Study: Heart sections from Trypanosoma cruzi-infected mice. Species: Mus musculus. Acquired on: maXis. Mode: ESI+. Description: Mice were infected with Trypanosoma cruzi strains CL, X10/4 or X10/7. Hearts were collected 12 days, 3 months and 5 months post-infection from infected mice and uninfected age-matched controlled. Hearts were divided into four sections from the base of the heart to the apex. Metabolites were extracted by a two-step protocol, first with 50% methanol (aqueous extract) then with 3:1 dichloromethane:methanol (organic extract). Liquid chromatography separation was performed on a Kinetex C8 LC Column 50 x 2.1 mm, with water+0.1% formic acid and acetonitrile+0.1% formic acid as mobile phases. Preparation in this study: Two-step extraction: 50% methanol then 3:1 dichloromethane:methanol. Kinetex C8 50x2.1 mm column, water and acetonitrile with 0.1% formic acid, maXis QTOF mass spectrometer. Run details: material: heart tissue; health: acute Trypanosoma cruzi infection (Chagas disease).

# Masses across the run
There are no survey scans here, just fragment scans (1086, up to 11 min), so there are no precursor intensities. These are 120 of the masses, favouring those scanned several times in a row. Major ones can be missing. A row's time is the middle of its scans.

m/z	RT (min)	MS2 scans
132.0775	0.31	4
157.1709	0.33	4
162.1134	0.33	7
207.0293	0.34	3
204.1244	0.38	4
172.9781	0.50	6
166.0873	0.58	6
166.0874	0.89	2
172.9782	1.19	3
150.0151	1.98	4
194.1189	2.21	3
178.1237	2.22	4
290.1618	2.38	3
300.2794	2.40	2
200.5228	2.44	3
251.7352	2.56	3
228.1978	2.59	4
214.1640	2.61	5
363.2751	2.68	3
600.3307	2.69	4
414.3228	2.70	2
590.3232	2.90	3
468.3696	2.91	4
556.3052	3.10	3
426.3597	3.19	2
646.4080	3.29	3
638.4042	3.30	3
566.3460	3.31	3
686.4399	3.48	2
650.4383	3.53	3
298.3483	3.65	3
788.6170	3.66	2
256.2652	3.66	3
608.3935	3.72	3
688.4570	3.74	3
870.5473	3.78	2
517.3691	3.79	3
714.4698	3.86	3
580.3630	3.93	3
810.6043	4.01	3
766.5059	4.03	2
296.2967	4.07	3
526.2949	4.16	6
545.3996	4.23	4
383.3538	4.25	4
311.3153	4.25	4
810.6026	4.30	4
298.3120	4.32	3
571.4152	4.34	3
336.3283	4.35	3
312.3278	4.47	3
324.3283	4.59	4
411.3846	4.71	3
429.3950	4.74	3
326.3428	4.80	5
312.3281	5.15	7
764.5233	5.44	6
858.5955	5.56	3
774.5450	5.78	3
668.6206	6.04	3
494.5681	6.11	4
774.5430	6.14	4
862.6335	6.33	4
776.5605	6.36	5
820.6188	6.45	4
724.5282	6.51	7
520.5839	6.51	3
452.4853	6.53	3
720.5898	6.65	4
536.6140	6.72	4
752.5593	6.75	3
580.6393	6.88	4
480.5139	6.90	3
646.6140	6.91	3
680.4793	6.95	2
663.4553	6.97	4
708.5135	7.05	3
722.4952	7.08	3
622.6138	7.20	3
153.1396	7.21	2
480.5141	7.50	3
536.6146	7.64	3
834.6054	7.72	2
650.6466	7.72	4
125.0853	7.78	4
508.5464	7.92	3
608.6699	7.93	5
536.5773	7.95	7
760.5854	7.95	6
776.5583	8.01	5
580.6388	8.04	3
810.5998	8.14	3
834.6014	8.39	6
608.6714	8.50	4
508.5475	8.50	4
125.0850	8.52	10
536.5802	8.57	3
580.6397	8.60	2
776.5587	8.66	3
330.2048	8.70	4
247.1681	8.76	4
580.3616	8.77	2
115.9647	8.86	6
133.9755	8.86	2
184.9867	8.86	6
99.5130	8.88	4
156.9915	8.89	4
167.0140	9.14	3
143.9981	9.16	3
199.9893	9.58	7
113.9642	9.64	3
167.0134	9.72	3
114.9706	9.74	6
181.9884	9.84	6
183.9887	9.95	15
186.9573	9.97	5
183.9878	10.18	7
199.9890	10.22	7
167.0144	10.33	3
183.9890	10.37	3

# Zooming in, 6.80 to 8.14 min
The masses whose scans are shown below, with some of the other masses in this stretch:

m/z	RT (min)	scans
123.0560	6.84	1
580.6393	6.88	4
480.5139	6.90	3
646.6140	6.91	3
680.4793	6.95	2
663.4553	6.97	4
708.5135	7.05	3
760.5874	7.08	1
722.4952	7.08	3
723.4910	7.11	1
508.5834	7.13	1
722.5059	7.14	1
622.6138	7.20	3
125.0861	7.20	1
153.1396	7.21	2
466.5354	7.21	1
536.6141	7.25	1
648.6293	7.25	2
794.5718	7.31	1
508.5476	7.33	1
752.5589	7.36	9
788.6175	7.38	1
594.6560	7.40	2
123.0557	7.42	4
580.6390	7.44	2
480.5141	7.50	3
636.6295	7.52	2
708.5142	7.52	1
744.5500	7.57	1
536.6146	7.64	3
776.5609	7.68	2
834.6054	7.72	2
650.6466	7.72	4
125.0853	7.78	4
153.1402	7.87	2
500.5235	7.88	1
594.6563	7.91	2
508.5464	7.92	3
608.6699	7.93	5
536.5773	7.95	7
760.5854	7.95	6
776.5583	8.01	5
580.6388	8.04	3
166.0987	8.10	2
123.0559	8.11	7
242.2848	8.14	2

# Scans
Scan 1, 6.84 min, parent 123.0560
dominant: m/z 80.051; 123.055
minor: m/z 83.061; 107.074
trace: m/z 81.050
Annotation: Ion formula probably C6H7N2O+. Confidence 0.54.
Chance of each structure for C6H6N2O [M+H]+:
- Nicotinamide, NC(=O)c1cccnc1, p=0.48
- other, p=0.52
Assigned peaks:
- 123.055 C6H7N2O+ (precursor)
- 80.051 C5H6N+ (loss of HNCO)

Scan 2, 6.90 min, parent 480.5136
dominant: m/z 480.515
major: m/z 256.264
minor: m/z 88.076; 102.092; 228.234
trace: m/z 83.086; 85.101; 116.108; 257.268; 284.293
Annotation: Likely formula C32H65NO ([M+H]+, ion C32H66NO+). Confidence 0.99.
Assigned peaks:
- 480.515 C32H66NO+ (precursor)
- 284.293 C18H38NO+ (loss of C14H28)
- 256.264 C16H34NO+
- 228.234 C14H30NO+
- 116.108 C6H14NO+
- 102.092 C5H12NO+
- 88.076 C4H10NO+
- 85.101 C6H13+
- 83.086 C6H11+

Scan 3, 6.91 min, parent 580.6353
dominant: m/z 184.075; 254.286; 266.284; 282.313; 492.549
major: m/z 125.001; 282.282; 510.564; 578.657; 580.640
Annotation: Formula candidates: C39H82NO+ 0.13.

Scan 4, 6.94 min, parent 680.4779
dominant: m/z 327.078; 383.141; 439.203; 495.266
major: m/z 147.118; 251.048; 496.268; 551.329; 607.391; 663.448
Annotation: Ion formula probably C42H67NO4P+. Confidence 0.85. Likely class: Organic phosphoric acids and derivatives.
Assigned peaks:
- 663.448 C42H64O4P+ (loss of NH3)
- 607.391 C38H56O4P+ (loss of C4H11N)
- 551.329 C34H48O4P+ (loss of C8H19N)
- 495.266 C30H40O4P+ (loss of C12H27N)
- 439.203 C26H32O4P+
- 383.141 C22H24O4P+
- 147.118 C11H15+

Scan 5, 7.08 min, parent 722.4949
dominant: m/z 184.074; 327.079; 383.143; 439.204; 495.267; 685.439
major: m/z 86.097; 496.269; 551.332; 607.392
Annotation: Likely the lipid PC 29:1;O2 (C37H72NO10P, [M+H]+).

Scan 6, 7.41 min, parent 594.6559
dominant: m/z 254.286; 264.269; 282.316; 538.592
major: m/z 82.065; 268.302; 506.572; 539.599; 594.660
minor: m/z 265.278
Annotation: The ion is C40H84NO+. Confidence 0.95.
Assigned peaks:
- 594.660 C40H84NO+ (precursor)
- 538.592 C36H76NO+ (loss of C4H8)
- 506.572 C35H72N+ (loss of C5H12O)
- 282.316 C19H40N+
- 268.302 C18H38N+
- 254.286 C17H36N+

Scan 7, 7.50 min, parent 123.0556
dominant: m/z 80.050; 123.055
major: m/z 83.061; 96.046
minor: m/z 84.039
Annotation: Likely Nicotinamide, NC(=O)c1cccnc1 (C6H6N2O, [M+H]+). Confidence 0.88.
Chance of each structure for C6H6N2O [M+H]+:
- Nicotinamide, NC(=O)c1cccnc1, p=0.88
- Isonicotinamide, NC(=O)c1ccncc1, p=0.06
- other, p=0.06
Assigned peaks:
- 123.055 C6H7N2O+ (precursor)
- 96.046 C5H6NO+ (loss of HCN)
- 80.050 C5H6N+ (loss of HNCO)

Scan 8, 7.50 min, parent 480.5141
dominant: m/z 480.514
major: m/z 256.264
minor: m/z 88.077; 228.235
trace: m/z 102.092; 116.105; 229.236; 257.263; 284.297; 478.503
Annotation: Likely formula C32H65NO ([M+H]+, ion C32H66NO+). Confidence 0.75. Likely class: Fatty Acyls.
Chance of each structure for C32H65NO [M+H]+:
- N-hexadecylhexadecanamide, CCCCCCCCCCCCCCCCNC(=O)CCCCCCCCCCCCCCC, p=0.38
- N-octadecyltetradecanamide, CCCCCCCCCCCCCCCCCCNC(=O)CCCCCCCCCCCCC, p=0.18
- other, p=0.44
Assigned peaks:
- 480.514 C32H66NO+ (precursor)
- 284.297 C18H38NO+ (loss of C14H28)
- 256.264 C16H34NO+
- 228.235 C14H30NO+
- 102.092 C5H12NO+
- 88.077 C4H10NO+

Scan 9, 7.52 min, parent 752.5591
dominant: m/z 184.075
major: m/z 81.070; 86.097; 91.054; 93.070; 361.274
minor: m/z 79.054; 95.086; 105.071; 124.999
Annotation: The ion is C43H79NO7P+. This scan alone may not settle the call. Confidence 0.92.
Assigned peaks:
- 361.274 C23H37O3+
- 105.071 C8H9+
- 95.086 C7H11+
- 93.070 C7H9+
- 91.054 C7H7+
- 86.097 C5H12N+
- 81.070 C6H9+
- 79.054 C6H7+

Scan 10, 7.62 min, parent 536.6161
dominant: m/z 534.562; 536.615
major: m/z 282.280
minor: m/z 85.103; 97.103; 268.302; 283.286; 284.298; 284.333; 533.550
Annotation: Small ions: 97.103 C7H13+, 85.103 C6H13+.

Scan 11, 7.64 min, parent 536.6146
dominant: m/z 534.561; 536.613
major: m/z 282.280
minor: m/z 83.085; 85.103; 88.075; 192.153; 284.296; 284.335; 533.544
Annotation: Small ions: 88.075 C4H10NO+, 85.103 C6H13+, 83.085 C6H11+.

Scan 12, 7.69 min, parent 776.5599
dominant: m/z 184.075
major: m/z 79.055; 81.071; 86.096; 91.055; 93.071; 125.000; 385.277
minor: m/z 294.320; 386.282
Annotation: Ion formula probably C45H79NO7P+. Confidence 0.85.
Assigned peaks:
- 294.320 C20H40N+
- 93.071 C7H9+
- 91.055 C7H7+
- 86.096 C5H12N+
- 81.071 C6H9+
- 79.055 C6H7+

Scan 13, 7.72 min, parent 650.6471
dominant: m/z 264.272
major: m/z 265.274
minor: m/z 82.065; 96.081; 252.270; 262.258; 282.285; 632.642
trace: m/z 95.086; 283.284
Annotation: A weak lead: Cer 42:1;O2, C42H83NO3, [M+H]+. Confidence 0.58.
Assigned peaks:
- 632.642 C42H82NO2+ (loss of H2O)
- 264.272 C18H34N+
- 252.270 C17H34N+
- 96.081 C6H10N+
- 95.086 C7H11+
- 82.065 C5H8N+

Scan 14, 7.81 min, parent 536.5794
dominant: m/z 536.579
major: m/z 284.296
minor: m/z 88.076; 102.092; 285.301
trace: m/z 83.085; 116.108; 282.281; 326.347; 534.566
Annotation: Tentatively N-octadecyloctadecanamide, CCCCCCCCCCCCCCCCCCNC(=O)CCCCCCCCCCCCCCCCC or a related isomer (C36H73NO, [M+H]+). Confidence 0.51.
Assigned peaks:
- 536.579 C36H74NO+ (precursor)
- 284.296 C18H38NO+
- 282.281 C18H36NO+
- 116.108 C6H14NO+
- 102.092 C5H12NO+
- 88.076 C4H10NO+
- 83.085 C6H11+

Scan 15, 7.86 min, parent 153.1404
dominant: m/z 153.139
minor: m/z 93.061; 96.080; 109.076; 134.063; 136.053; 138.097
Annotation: Ion formula probably C9H17N2+. This scan alone may not settle the call.

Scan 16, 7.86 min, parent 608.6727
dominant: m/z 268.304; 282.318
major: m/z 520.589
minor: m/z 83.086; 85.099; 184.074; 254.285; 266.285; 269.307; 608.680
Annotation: Ion formula probably C41H86NO+. This scan alone may not settle the call. Confidence 0.89.
Assigned peaks:
- 520.589 C36H74N+ (loss of C5H12O)
- 282.318 C19H40N+
- 266.285 C18H36N+
- 254.285 C17H36N+
- 83.086 C6H11+

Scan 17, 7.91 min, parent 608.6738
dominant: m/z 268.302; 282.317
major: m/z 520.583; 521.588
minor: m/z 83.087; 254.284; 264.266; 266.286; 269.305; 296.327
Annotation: Ion formula probably C41H86NO+. This scan alone may not settle the call. Confidence 0.84.
Assigned peaks:
- 520.583 C36H74N+ (loss of C5H12O)
- 282.317 C19H40N+
- 268.302 C18H38N+
- 266.286 C18H36N+
- 254.284 C17H36N+
- 83.087 C6H11+

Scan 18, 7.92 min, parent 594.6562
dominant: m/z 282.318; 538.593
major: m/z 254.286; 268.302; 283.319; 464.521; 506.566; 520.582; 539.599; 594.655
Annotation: The ion is C40H84NO+. Confidence 0.96.
Assigned peaks:
- 594.655 C40H84NO+ (precursor)
- 538.593 C36H76NO+ (loss of C4H8)
- 520.582 C36H74N+ (loss of C4H10O)
- 506.566 C35H72N+ (loss of C5H12O)
- 464.521 C32H66N+ (loss of C8H18O)
- 282.318 C19H40N+
- 268.302 C18H38N+
- 254.286 C17H36N+

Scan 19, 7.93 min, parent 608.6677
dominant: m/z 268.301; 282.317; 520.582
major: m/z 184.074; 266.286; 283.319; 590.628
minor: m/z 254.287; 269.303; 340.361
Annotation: The ion is C41H86NO+. This scan alone may not settle the call. Confidence 0.91.
Assigned peaks:
- 520.582 C36H74N+ (loss of C5H12O)
- 340.361 C22H46NO+
- 282.317 C19H40N+
- 268.301 C18H38N+
- 266.286 C18H36N+
- 254.287 C17H36N+

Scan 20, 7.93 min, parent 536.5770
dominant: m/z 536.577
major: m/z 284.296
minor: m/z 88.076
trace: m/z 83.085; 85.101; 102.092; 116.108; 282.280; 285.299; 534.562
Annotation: Tentatively N-octadecyloctadecanamide, CCCCCCCCCCCCCCCCCCNC(=O)CCCCCCCCCCCCCCCCC or a related isomer (C36H73NO, [M+H]+). Confidence 0.52. Likely class: Fatty Acyls.
Assigned peaks:
- 536.577 C36H74NO+ (precursor)
- 284.296 C18H38NO+
- 116.108 C6H14NO+
- 102.092 C5H12NO+
- 88.076 C4H10NO+
- 85.101 C6H13+
- 83.085 C6H11+

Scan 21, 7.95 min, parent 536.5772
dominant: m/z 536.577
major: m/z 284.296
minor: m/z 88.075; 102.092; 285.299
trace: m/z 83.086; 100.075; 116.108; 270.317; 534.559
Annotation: Tentatively N-octadecyloctadecanamide, CCCCCCCCCCCCCCCCCCNC(=O)CCCCCCCCCCCCCCCCC or a related isomer (C36H73NO, [M+H]+). Confidence 0.52. Likely class: Fatty Acyls.
Assigned peaks:
- 536.577 C36H74NO+ (precursor)
- 284.296 C18H38NO+
- 270.317 C18H40N+
- 116.108 C6H14NO+
- 102.092 C5H12NO+
- 100.075 C5H10NO+
- 88.075 C4H10NO+
- 83.086 C6H11+

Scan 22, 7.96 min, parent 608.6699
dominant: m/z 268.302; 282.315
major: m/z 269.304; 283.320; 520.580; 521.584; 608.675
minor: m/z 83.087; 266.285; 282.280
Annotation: The ion is C41H86NO+. This scan alone may not settle the call. Confidence 0.95.
Assigned peaks:
- 608.675 C41H86NO+ (precursor)
- 520.580 C36H74N+ (loss of C5H12O)
- 282.315 C19H40N+
- 268.302 C18H38N+
- 266.285 C18H36N+
- 83.087 C6H11+

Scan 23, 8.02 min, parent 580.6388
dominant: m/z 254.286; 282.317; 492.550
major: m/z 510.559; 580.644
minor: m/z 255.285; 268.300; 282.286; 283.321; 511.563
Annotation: Ion formula probably C39H82NO+. Confidence 0.68.
Assigned peaks:
- 580.644 C39H82NO+ (precursor)
- 510.559 C34H72NO+ (loss of C5H10)
- 492.550 C34H70N+ (loss of C5H12O)
- 282.317 C19H40N+
- 268.300 C18H38N+
- 254.286 C17H36N+

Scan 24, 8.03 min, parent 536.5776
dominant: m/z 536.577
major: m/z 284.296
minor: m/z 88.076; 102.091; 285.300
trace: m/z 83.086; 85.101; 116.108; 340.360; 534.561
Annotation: Tentatively N-octadecyloctadecanamide, CCCCCCCCCCCCCCCCCCNC(=O)CCCCCCCCCCCCCCCCC or a related isomer (C36H73NO, [M+H]+). Confidence 0.52.
Assigned peaks:
- 536.577 C36H74NO+ (precursor)
- 340.360 C22H46NO+ (loss of C14H28)
- 284.296 C18H38NO+
- 102.091 C5H12NO+
- 88.076 C4H10NO+
- 85.101 C6H13+
- 83.086 C6H11+

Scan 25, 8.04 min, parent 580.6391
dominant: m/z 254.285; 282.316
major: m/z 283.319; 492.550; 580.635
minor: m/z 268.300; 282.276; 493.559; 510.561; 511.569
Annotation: Ion formula probably C39H82NO+. Confidence 0.63.
Assigned peaks:
- 580.635 C39H82NO+ (precursor)
- 510.561 C34H72NO+ (loss of C5H10)
- 492.550 C34H70N+ (loss of C5H12O)
- 282.316 C19H40N+
- 268.300 C18H38N+
- 254.285 C17H36N+

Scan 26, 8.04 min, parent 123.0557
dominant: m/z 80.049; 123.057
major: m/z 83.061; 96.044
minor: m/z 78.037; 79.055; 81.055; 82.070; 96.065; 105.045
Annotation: Likely Nicotinamide, NC(=O)c1cccnc1 (C6H6N2O, [M+H]+). Confidence 0.87. Likely class: Pyridines and derivatives.
Chance of each structure for C6H6N2O [M+H]+:
- Nicotinamide, NC(=O)c1cccnc1, p=0.87
- Isonicotinamide, NC(=O)c1ccncc1, p=0.06
- other, p=0.07
Assigned peaks:
- 123.057 C6H7N2O+ (precursor)
- 105.045 C6H5N2+ (loss of H2O)
- 96.044 C5H6NO+ (loss of HCN)
- 80.049 C5H6N+ (loss of HNCO)

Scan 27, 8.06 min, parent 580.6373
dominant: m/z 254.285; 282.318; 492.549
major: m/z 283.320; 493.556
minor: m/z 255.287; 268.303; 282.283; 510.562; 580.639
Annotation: The ion is C39H82NO+. Confidence 1.00. Likely class: Organonitrogen compounds.
Assigned peaks:
- 580.639 C39H82NO+ (precursor)
- 510.562 C34H72NO+ (loss of C5H10)
- 492.549 C34H70N+ (loss of C5H12O)
- 282.318 C19H40N+
- 268.303 C18H38N+
- 254.285 C17H36N+

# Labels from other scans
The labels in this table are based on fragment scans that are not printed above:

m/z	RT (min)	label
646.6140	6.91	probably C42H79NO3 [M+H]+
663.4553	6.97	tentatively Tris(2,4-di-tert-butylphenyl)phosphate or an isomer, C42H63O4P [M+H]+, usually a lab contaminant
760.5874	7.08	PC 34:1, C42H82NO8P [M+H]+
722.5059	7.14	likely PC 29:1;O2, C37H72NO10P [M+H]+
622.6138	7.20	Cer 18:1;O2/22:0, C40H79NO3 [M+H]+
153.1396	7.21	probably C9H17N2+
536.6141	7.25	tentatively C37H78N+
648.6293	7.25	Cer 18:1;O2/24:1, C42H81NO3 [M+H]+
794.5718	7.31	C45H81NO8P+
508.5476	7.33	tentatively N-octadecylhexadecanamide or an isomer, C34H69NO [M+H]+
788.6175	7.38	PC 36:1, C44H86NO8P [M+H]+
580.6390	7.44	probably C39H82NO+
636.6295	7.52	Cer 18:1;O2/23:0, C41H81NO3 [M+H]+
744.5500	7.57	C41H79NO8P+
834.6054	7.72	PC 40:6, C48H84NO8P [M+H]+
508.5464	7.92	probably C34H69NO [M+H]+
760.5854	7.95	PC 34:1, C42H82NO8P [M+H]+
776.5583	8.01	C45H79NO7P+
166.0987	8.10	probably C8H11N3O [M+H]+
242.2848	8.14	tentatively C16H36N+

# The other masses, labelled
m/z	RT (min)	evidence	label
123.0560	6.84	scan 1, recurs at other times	tentatively C6H7N2O+ (perhaps background, or a peak's tail)
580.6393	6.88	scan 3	unknown
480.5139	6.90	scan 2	probably C32H65NO [M+H]+
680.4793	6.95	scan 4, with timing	probably [M+NH4]+ of the molecule that gives 663.4553 (tentatively Tris(2,4-di-tert-butylphenyl)phosphate or an isomer), usually a lab contaminant
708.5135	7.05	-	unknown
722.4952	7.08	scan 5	likely PC 29:1;O2, C37H72NO10P [M+H]+
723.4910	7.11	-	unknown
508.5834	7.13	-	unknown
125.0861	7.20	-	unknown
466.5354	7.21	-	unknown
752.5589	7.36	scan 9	probably C43H79NO7P+
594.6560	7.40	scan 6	C40H84NO+
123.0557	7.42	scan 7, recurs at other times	likely Nicotinamide, C6H6N2O [M+H]+ (perhaps background, or a peak's tail)
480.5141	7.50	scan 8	probably C32H65NO [M+H]+
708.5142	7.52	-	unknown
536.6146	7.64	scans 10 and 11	unknown
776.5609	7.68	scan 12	tentatively C45H79NO7P+
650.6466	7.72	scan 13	tentatively Cer 42:1;O2, C42H83NO3 [M+H]+
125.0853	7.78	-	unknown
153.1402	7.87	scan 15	tentatively C9H17N2+
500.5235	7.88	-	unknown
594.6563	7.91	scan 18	C40H84NO+
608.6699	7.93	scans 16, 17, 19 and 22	tentatively C41H86NO+
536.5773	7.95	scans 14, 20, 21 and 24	tentatively N-octadecyloctadecanamide or an isomer, C36H73NO [M+H]+, usually a lab contaminant
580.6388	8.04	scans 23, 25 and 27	tentatively C39H82NO+
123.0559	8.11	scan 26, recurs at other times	likely Nicotinamide, C6H6N2O [M+H]+ (perhaps background, or a peak's tail)

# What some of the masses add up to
- At 6.97 min, 2 masses probably come from one molecule, tentatively Tris(2,4-di-tert-butylphenyl)phosphate or an isomer (C42H63O4P), usually a lab contaminant: 663.4553 [M+H]+ and 680.4793 [M+NH4]+.